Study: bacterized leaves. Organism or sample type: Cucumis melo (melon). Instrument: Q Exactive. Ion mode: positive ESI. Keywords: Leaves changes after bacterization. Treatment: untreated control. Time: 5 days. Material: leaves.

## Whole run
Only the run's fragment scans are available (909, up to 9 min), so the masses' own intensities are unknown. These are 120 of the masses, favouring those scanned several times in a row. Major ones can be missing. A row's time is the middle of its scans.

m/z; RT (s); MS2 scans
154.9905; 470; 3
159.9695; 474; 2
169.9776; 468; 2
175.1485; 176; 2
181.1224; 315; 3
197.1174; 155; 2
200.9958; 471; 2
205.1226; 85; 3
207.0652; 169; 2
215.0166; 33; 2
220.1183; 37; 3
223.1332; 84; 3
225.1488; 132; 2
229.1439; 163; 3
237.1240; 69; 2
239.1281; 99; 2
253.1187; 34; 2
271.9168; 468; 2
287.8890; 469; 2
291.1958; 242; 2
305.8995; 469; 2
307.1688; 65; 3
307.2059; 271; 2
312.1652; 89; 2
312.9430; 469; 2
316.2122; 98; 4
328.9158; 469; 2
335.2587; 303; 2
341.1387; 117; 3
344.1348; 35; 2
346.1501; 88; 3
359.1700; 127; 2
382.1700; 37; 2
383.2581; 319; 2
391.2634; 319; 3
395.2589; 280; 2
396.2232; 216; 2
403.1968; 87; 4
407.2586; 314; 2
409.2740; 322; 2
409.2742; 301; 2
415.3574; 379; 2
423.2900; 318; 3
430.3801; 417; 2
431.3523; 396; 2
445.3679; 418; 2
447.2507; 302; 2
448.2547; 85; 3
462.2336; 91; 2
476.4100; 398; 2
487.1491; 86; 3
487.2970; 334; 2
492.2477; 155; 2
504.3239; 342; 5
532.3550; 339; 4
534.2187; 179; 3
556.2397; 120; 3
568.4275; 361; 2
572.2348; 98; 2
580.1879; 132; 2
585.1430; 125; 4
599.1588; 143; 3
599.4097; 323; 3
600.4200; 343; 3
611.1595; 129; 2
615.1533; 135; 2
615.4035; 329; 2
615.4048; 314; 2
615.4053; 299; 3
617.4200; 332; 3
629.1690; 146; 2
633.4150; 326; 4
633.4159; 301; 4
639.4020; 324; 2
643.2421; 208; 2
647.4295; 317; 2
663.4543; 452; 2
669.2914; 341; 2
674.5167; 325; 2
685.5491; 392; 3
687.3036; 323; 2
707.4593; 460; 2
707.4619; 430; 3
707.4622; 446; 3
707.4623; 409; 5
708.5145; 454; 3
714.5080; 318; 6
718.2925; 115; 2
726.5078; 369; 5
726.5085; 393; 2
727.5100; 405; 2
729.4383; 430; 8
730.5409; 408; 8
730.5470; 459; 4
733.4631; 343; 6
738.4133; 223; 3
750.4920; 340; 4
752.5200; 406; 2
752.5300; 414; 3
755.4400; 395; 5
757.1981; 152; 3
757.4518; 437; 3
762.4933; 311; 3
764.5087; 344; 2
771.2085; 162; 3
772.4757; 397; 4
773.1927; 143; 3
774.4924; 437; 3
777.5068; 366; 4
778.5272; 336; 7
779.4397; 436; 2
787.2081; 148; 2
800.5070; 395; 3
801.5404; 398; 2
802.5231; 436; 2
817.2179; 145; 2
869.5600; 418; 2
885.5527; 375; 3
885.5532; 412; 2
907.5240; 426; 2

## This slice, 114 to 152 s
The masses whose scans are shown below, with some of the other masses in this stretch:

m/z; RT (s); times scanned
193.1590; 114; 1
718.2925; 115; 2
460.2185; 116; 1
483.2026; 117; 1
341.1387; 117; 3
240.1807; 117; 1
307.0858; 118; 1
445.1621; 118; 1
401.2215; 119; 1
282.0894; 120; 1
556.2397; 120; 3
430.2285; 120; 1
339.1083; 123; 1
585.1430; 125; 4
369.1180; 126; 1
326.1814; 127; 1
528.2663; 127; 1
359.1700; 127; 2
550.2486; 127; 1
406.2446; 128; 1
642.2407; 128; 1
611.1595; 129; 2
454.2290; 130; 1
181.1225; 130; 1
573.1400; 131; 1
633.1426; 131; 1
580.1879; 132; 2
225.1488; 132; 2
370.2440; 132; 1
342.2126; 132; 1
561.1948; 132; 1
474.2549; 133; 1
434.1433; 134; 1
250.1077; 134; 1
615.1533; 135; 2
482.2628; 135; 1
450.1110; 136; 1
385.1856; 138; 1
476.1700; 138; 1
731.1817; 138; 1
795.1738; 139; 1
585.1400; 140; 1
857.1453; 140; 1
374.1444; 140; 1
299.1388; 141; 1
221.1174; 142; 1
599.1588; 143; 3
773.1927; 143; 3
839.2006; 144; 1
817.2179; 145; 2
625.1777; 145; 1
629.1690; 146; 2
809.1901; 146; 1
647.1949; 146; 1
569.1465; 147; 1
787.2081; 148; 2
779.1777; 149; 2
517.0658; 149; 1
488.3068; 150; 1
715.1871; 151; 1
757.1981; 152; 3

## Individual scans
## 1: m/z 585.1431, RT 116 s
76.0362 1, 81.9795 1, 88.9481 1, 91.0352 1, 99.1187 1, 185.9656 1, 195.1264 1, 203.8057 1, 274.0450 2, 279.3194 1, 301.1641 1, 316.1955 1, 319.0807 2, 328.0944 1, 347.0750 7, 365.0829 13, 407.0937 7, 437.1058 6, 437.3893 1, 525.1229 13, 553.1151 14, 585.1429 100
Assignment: Ion formula probably C23H30NaO16+.
Peaks: 274.0450: C12H11NaO6+•; 301.1641: C15H25O6+; 319.0807: C16H15O7+; 365.0829: C15H18NaO9+; 407.0937: C17H20NaO10+; 437.1058: C18H22NaO11+; 525.1229: C21H26NaO14+; 553.1151: C22H26NaO15+; 585.1429: C23H30NaO16+ precursor

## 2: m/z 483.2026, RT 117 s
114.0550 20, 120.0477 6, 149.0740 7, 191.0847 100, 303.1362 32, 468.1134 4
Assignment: Ion formula probably C19H36N3O7S2+. The selected precursor is its M+1 isotope peak.

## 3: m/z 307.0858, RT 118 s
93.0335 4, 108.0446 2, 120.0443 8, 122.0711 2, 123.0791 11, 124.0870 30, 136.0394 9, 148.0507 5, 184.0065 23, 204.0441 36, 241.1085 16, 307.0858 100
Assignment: [M+H]+ of C13H14N4O3S, probably Cc1cc(C)nc(NS(=O)(=O)c2ccc(NC=O)cc2)n1. Likely class: Benzene and substituted derivatives.
Chance of each structure for C13H14N4O3S [M+H]+: Cc1cc(C)nc(NS(=O)(=O)c2ccc(NC=O)cc2)n1: 0.73; something else: 0.27
Peaks: 93.0335: C6H5O+; 108.0446: C6H6NO+; 120.0443: C7H6NO+ (piece *c1ccc(NC=O)cc1); 122.0711: C6H8N3+ (piece *Nc1nc(C)cc(C)n1); 123.0791: C6H9N3+•; 124.0870: C6H10N3+ (piece *Nc1nc(C)cc(C)n1); 136.0394: C7H6NO2+; 148.0507: C7H6N3O+; 184.0065: C7H6NO3S+ (piece *S(=O)(=O)c1ccc(NC=O)cc1); 204.0441: C6H10N3O3S+; 241.1085: C13H13N4O+; 307.0858: C13H15N4O3S+ precursor

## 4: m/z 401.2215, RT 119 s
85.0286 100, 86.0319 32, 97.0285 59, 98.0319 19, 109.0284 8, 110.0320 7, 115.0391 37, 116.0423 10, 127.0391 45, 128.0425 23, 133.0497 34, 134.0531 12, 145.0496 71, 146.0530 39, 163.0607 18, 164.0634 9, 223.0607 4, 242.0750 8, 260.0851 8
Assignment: Ion C16H34NO10+, likely [M+NH4]+ of C16H30O10; structure open. The selected precursor is its M+1 isotope peak.

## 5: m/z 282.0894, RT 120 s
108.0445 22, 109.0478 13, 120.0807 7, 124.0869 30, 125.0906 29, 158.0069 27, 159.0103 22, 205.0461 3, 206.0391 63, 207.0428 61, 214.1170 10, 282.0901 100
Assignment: By mass alone: 124.0869 C6H10N3+, 120.0807 C8H10N+, 108.0445 C6H6NO+. Formula: undetermined. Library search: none.

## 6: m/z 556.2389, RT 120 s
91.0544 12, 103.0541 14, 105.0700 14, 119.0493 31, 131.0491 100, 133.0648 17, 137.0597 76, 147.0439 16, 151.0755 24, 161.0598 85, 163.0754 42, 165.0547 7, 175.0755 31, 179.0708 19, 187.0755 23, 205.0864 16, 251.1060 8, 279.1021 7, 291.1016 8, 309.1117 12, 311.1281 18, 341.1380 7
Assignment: Tentatively COc1cc(C(OC2OC(CO)C(O)C(O)C2O)C(CO)Oc2ccc(C=CCO)cc2OC)ccc1O or a related isomer (C26H34O12, [M+NH4]+).
Peaks: 91.0544: C7H7+; 103.0541: C8H7+; 105.0700: C8H9+; 119.0493: C8H7O+; 131.0491: C9H7O+; 133.0648: C9H9O+; 137.0597: C8H9O2+; 147.0439: C9H7O2+; 151.0755: C9H11O2+; 161.0598: C10H9O2+; 163.0754: C10H11O2+; 165.0547: C9H9O3+; 175.0755: C11H11O2+; 179.0708: C10H11O3+; 187.0755: C12H11O2+; 205.0864: C12H13O3+; 251.1060: C17H15O2+; 279.1021: C18H15O3+; 291.1016: C19H15O3+

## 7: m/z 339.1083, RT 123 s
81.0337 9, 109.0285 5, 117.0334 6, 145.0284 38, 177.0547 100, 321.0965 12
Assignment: Tentatively HY-N2723, COc1cc(C=CC(=O)OCC2OC(O)C(O)C(O)C2O)ccc1O or a related isomer (C16H20O9, [M+H-H2O]+). Likely class: Cinnamic acids and derivatives.
Chance of each structure for C16H20O9 [M+H-H2O]+: HY-N2723, COc1cc(C=CC(=O)OCC2OC(O)C(O)C(O)C2O)ccc1O: 0.10; Feruloyl Hexoside, COc1cc(C=CC(=O)OC2OC(CO)C(O)C(O)C2O)ccc1O: 0.10; something else: 0.80
Peaks: 81.0337: C5H5O+; 109.0285: C6H5O2+; 117.0334: C8H5O+; 145.0284: C9H5O2+; 177.0547: C10H9O3+; 321.0965: C16H17O7+

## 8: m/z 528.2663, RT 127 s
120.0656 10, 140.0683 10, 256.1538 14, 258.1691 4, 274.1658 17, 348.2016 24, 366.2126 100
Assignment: Ion C22H42NO13+, likely [M+H]+ of C22H41NO13; structure open.
Peaks: 120.0656: C4H10NO3+; 256.1538: C13H22NO4+; 258.1691: C13H24NO4+; 274.1658: C13H24NO5+; 348.2016: C16H30NO7+; 366.2126: C16H32NO8+

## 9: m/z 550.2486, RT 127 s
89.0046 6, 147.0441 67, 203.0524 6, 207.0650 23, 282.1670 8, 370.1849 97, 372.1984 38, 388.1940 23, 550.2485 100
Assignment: Appears at about the same time as scan 8, and the two masses fit one molecule, C22H41NO13, as [M+H]+ there and [M+Na]+ here. So this ion is probably C22H41NNaO13+.
Peaks: 147.0441: C9H7O2+; 203.0524: C6H12NaO6+; 207.0650: C11H11O4+; 282.1670: C13H25NNaO4+; 370.1849: C16H29NNaO7+; 372.1984: C16H31NNaO7+; 388.1940: C16H31NNaO8+; 550.2485: C22H41NNaO13+ precursor

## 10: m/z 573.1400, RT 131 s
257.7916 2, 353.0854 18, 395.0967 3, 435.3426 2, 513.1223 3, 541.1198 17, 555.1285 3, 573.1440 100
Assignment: Ion formula probably C22H30NaO16+. A better scan would help confirm this.

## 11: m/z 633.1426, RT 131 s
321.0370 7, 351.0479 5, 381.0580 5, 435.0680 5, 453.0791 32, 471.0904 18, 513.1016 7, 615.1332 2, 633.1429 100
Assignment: Tentatively Lutonarin, O=c1cc(-c2ccc(O)c(O)c2)oc2cc(OC3OC(CO)C(O)C(O)C3O)c(C3OC(CO)C(O)C(O)C3O)c(O)c12 or a related isomer (C27H30O16, [M+Na]+). Likely class: Flavonoids.
Chance of each structure for C27H30O16 [M+Na]+: Lutonarin, O=c1cc(-c2ccc(O)c(O)c2)oc2cc(OC3OC(CO)C(O)C(O)C3O)c(C3OC(CO)C(O)C(O)C3O)c(O)c12: 0.20; Meloside L, O=c1cc(-c2ccc(O)c(O)c2)oc2cc(O)c(C3OC(CO)C(O)C(O)C3OC3OC(CO)C(O)C(O)C3O)c(O)c12: 0.06; 2''-O-Galactopyranosylorientin, O=c1cc(-c2ccc(O)c(O)c2)oc2c(C3OC(CO)C(O)C(O)C3OC3OC(CO)C(O)C(O)C3O)c(O)cc(O)c12: 0.04; something else: 0.70
Peaks: 321.0370: C16H10NaO6+; 351.0479: C17H12NaO7+; 381.0580: C18H14NaO8+; 435.0680: C21H16NaO9+; 453.0791: C21H18NaO10+; 471.0904: C21H20NaO11+; 615.1332: C27H28NaO15+; 633.1429: C27H30NaO16+ precursor

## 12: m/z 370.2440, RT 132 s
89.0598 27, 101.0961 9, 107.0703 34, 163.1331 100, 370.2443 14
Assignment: Formula candidates: C16H36NO8+, score 0.79. Top candidate: [M+NH4]+ of C16H32O8. Assuming C16H36NO8+: fragment formulas: 163.1331 C8H19O3+, 107.0703 C4H11O3+, 101.0961 C6H13O+, 89.0598 C4H9O2+. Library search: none.

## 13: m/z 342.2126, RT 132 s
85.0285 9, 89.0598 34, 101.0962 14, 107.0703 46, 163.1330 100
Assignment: [M+NH4]+ of C14H28O8; probably CCCCOCCOCCOC1OC(CO)C(O)C(O)C1O or a near isomer. Likely class: Organooxygen compounds.
Peaks: 85.0285: C4H5O2+; 89.0598: C4H9O2+; 101.0962: C6H13O+; 107.0703: C4H11O3+; 163.1330: C8H19O3+

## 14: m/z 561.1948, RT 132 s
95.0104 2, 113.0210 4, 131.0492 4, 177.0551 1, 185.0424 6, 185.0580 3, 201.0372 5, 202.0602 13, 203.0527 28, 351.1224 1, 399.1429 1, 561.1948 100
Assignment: Tentatively COc1cc(C(OC2OC(CO)C(O)C(O)C2O)C(CO)Oc2ccc(C=CCO)cc2OC)ccc1O or a related isomer (C26H34O12, [M+Na]+). Likely class: Organooxygen compounds.
Chance of each structure for C26H34O12 [M+Na]+: COc1cc(C(OC2OC(CO)C(O)C(O)C2O)C(CO)Oc2ccc(C=CCO)cc2OC)ccc1O: 0.23; COc1ccc(C(OC2OC(CO)C(O)C(O)C2O)C(CO)Oc2ccc(C=CCO)cc2OC)cc1O: 0.10; Citrusin A, COc1cc(C=CCO)ccc1OC(CO)C(O)c1ccc(OC2OC(CO)C(O)C(O)C2O)c(OC)c1: 0.06; COc1cc(C(O)C(COC2OC(CO)C(O)C(O)C2O)Oc2ccc(C=CCO)cc2OC)ccc1O: 0.05; something else: 0.56
Peaks: 95.0104: C3H4NaO2+; 113.0210: C3H6NaO3+; 131.0492: C9H7O+; 177.0551: C10H9O3+; 185.0424: C6H10NaO5+; 185.0580: C10H10NaO2+; 201.0372: C6H10NaO6+; 202.0602: C10H11NaO3+•; 203.0527: C6H12NaO6+; 561.1948: C26H34NaO12+ precursor

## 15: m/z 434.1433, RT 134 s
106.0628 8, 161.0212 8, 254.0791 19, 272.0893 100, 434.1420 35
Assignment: Losses from the precursor: C6H10O5 to 272.0893, C6H12O6 to 254.0791. Formula candidates: C14H29NO12P+, score 0.49. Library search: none.

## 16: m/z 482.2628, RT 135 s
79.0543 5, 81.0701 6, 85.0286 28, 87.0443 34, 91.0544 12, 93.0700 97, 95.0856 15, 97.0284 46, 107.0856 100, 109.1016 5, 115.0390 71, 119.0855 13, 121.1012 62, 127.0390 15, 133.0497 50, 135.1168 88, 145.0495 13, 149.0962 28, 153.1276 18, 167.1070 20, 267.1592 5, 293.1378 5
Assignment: By mass alone: 153.1276 C10H17O+, 149.0962 C10H13O+, 135.1168 C10H15+, 127.0390 C6H7O3+, 121.1012 C9H13+, 119.0855 C9H11+, 115.0390 C5H7O3+, 109.1016 C8H13+, 107.0856 C8H11+, 97.0284 C5H5O2+, 95.0856 C7H11+, 93.0700 C7H9+, 91.0544 C7H7+, 87.0443 C4H7O2+, 85.0286 C4H5O2+, 81.0701 C6H9+. Formula: undetermined. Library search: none.

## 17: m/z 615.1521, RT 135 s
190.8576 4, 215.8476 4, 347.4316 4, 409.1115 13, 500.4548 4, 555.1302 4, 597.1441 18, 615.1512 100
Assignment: Ion formula probably C24H32NaO17+. A better scan would help confirm this.
Peaks: 555.1302: C22H28NaO15+; 597.1441: C24H30NaO16+; 615.1512: C24H32NaO17+ precursor

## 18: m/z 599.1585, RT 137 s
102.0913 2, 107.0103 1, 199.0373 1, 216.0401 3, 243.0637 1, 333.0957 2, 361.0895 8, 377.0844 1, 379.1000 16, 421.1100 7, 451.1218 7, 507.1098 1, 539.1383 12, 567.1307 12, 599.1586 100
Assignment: Ion C24H32NaO16+, likely [M+Na]+ of C24H32O16; structure open.
Peaks: 107.0103: C4H4NaO2+; 199.0373: C10H8NaO3+; 216.0401: C10H9NaO4+•; 243.0637: C12H12NaO4+; 361.0895: C16H18NaO8+; 377.0844: C16H18NaO9+; 379.1000: C16H20NaO9+; 421.1100: C18H22NaO10+; 507.1098: C21H24NaO13+; 539.1383: C22H28NaO14+; 567.1307: C23H28NaO15+; 599.1586: C24H32NaO16+ precursor

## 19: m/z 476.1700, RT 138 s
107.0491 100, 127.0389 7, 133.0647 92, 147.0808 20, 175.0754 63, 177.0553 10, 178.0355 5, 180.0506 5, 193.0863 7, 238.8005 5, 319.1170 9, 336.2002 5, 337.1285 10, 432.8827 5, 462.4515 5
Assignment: Formula candidates: C27H26NO7+, score 0.62; C19H30N3O9S+, score 0.12. Top candidate: [M+H]+ of C27H25NO7. Assuming C27H26NO7+: fragment formulas: 337.1285 C17H21O7+, 319.1170 C17H19O6+, 193.0863 C11H13O3+, 180.0506 C5H10NO6+, 178.0355 C5H8NO6+, 177.0553 C10H9O3+, 175.0754 C11H11O2+, 147.0808 C10H11O+, 133.0647 C9H9O+, 127.0389 C6H7O3+, 107.0491 C7H7O+. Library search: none.

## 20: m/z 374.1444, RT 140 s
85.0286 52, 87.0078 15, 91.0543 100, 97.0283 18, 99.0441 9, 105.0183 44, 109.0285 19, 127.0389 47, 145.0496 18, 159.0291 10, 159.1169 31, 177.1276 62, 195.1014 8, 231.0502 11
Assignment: Tentatively O=C(O)CC(=O)OCC1OC(OCc2ccccc2)C(O)C(O)C1O or a related isomer (C16H20O9, [M+NH4]+).
Peaks: 85.0286: C4H5O2+; 87.0078: C3H3O3+; 91.0543: C7H7+; 97.0283: C5H5O2+; 99.0441: C5H7O2+; 105.0183: C3H5O4+; 109.0285: C6H5O2+; 127.0389: C6H7O3+; 145.0496: C6H9O4+; 159.0291: C6H7O5+; 159.1169: C12H15+; 177.1276: C12H17O+; 195.1014: C11H15O3+; 231.0502: C9H11O7+

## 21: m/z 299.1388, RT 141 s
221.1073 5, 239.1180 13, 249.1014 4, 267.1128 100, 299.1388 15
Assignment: Losses from the precursor: CH4O to 267.1128, C2H4O2 to 239.1180. Formula candidates: C17H19N2O3+, score 0.85. Top candidate: [M+H]+ of C17H18N2O3. Assuming C17H19N2O3+: peaks explained: 267.1128 C16H15N2O2+, 249.1014 C16H13N2O+, 239.1180 C15H15N2O+, 221.1073 C15H13N2+. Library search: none.

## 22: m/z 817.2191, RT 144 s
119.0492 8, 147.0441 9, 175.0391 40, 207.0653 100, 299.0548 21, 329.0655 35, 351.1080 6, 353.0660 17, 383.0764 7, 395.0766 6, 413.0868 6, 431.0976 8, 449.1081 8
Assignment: Tentatively 7-O-(6-sinapoylglucosyl)isoorientin, COc1cc(C=CC(=O)OCC2OC(Oc3cc4oc(-c5ccc(O)c(O)c5)cc(=O)c4c(O)c3C3OC(CO)C(O)C(O)C3O)C(O)C(O)C2O)cc(OC)c1O or a related isomer (C38H40O20, [M+H]+). Likely class: Flavonoids.
Chance of each structure for C38H40O20 [M+H]+: 7-O-(6-sinapoylglucosyl)isoorientin, COc1cc(C=CC(=O)OCC2OC(Oc3cc4oc(-c5ccc(O)c(O)c5)cc(=O)c4c(O)c3C3OC(CO)C(O)C(O)C3O)C(O)C(O)C2O)cc(OC)c1O: 0.27; something else: 0.73
Peaks: 119.0492: C8H7O+; 147.0441: C9H7O2+; 175.0391: C10H7O3+; 207.0653: C11H11O4+; 299.0548: C16H11O6+; 329.0655: C17H13O7+; 351.1080: C17H19O8+; 353.0660: C19H13O7+; 383.0764: C20H15O8+; 395.0766: C21H15O8+; 413.0868: C21H17O9+; 431.0976: C21H19O10+; 449.1081: C21H21O11+

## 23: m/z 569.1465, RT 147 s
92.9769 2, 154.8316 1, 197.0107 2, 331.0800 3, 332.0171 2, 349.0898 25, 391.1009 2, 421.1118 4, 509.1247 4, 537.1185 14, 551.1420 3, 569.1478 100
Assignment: Losses from the precursor: CH4O to 537.1185, C2H4O2 to 509.1247. Formula: undetermined. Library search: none.

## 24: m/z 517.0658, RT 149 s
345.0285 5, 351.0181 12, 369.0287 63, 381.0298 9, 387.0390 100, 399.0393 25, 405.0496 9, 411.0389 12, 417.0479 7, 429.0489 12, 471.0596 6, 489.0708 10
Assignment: Losses from the precursor: CO to 489.0708. Formula candidates: C14H22NaO19+, score 0.11. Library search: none.

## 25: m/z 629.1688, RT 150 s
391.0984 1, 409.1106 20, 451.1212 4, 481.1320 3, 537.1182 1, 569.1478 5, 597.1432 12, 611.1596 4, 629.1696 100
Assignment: Ion C25H34NaO17+, likely [M+Na]+ of C25H34O17; structure open.
Peaks: 391.0984: C17H20NaO9+; 409.1106: C17H22NaO10+; 451.1212: C19H24NaO11+; 481.1320: C20H26NaO12+; 569.1478: C23H30NaO15+; 597.1432: C24H30NaO16+; 611.1596: C25H32NaO16+; 629.1696: C25H34NaO17+ precursor

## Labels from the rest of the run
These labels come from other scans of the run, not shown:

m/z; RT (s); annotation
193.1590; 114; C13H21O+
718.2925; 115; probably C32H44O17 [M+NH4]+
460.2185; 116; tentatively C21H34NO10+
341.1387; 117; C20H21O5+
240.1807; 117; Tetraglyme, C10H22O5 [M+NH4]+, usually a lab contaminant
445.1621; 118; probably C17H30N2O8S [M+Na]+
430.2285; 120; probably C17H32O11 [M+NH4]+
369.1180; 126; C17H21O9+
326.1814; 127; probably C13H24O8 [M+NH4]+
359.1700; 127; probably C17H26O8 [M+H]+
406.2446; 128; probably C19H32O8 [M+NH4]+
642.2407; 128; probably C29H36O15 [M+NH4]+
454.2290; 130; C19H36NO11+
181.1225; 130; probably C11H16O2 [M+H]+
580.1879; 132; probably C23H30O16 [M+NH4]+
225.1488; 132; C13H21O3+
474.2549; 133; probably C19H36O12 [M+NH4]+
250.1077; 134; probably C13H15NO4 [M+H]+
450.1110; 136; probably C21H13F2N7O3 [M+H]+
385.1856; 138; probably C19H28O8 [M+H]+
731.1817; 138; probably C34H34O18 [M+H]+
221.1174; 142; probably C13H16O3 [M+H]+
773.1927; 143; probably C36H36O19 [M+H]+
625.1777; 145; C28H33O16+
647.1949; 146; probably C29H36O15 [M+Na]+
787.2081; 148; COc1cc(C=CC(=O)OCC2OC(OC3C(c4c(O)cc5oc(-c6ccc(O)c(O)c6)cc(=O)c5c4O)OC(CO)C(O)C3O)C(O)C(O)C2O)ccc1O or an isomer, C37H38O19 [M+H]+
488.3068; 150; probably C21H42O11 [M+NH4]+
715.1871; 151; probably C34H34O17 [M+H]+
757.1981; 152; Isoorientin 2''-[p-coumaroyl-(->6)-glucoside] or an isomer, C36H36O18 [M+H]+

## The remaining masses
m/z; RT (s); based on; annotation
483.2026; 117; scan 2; perhaps an isotope peak of C19H36N3O7S2+
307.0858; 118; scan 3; likely Cc1cc(C)nc(NS(=O)(=O)c2ccc(NC=O)cc2)n1, C13H14N4O3S [M+H]+
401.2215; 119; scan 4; perhaps an isotope peak of C16H34NO10+
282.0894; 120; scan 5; unknown
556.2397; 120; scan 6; tentatively COc1cc(C(OC2OC(CO)C(O)C(O)C2O)C(CO)Oc2ccc(C=CCO)cc2OC)ccc1O or an isomer, C26H34O12 [M+NH4]+
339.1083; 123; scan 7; tentatively HY-N2723 or an isomer, C16H20O9 [M+H-H2O]+
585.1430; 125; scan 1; tentatively C23H30NaO16+
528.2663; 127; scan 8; probably C22H41NO13 [M+H]+
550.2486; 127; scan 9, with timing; probably [M+Na]+ of the molecule that gives 528.2663 (C22H41NO13)
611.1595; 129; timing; probably [M+H]+ of the molecule that gives 633.1426 (tentatively Lutonarin or an isomer)
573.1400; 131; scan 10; tentatively C22H30NaO16+
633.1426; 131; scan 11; tentatively Lutonarin or an isomer, C27H30O16 [M+Na]+
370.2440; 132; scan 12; unknown
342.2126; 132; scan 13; likely CCCCOCCOCCOC1OC(CO)C(O)C(O)C1O or an isomer, C14H28O8 [M+NH4]+, usually a lab contaminant
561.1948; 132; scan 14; tentatively COc1cc(C(OC2OC(CO)C(O)C(O)C2O)C(CO)Oc2ccc(C=CCO)cc2OC)ccc1O or an isomer, C26H34O12 [M+Na]+
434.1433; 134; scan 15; unknown
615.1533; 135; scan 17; tentatively C24H32NaO17+
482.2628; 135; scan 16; unknown
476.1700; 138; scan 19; unknown
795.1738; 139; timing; probably [M+Na]+ of the molecule that gives 773.1927 (C36H36O19)
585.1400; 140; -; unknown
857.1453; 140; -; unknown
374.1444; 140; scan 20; tentatively O=C(O)CC(=O)OCC1OC(OCc2ccccc2)C(O)C(O)C1O or an isomer, C16H20O9 [M+NH4]+
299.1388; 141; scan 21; unknown
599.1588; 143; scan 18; probably C24H32O16 [M+Na]+
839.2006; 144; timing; probably [M+Na]+ of the molecule that gives 817.2179 (tentatively 7-O-(6-sinapoylglucosyl)isoorientin or an isomer)
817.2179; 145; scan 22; tentatively 7-O-(6-sinapoylglucosyl)isoorientin or an isomer, C38H40O20 [M+H]+
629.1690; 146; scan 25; probably C25H34O17 [M+Na]+
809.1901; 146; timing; probably [M+Na]+ of the molecule that gives 787.2081 (C37H38O19)
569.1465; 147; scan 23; unknown
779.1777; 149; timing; probably [M+Na]+ of the molecule that gives 757.1981 (C36H36O18)
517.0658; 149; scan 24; unknown

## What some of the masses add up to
- At 127 s, 2 masses probably come from one molecule, C22H41NO13: 528.2663 [M+H]+ and 550.2486 [M+Na]+.
- At 131 s, 2 masses probably come from one molecule, tentatively Lutonarin or an isomer (C27H30O16): 633.1426 [M+Na]+ and 611.1595 [M+H]+.
- At 143 s, 2 masses probably come from one molecule, C36H36O19: 773.1927 [M+H]+ and 795.1738 [M+Na]+.
- At 145 s, 2 masses probably come from one molecule, tentatively 7-O-(6-sinapoylglucosyl)isoorientin or an isomer (C38H40O20): 817.2179 [M+H]+ and 839.2006 [M+Na]+.
- At 148 s, 2 masses probably come from one molecule, COc1cc(C=CC(=O)OCC2OC(OC3C(c4c(O)cc5oc(-c6ccc(O)c(O)c6)cc(=O)c5c4O)OC(CO)C(O)C3O)C(O)C(O)C2O)ccc1O or an isomer (C37H38O19): 787.2081 [M+H]+ and 809.1901 [M+Na]+.
- At 152 s, 2 masses probably come from one molecule, Isoorientin 2''-[p-coumaroyl-(->6)-glucoside] or an isomer (C36H36O18): 757.1981 [M+H]+ and 779.1777 [M+Na]+.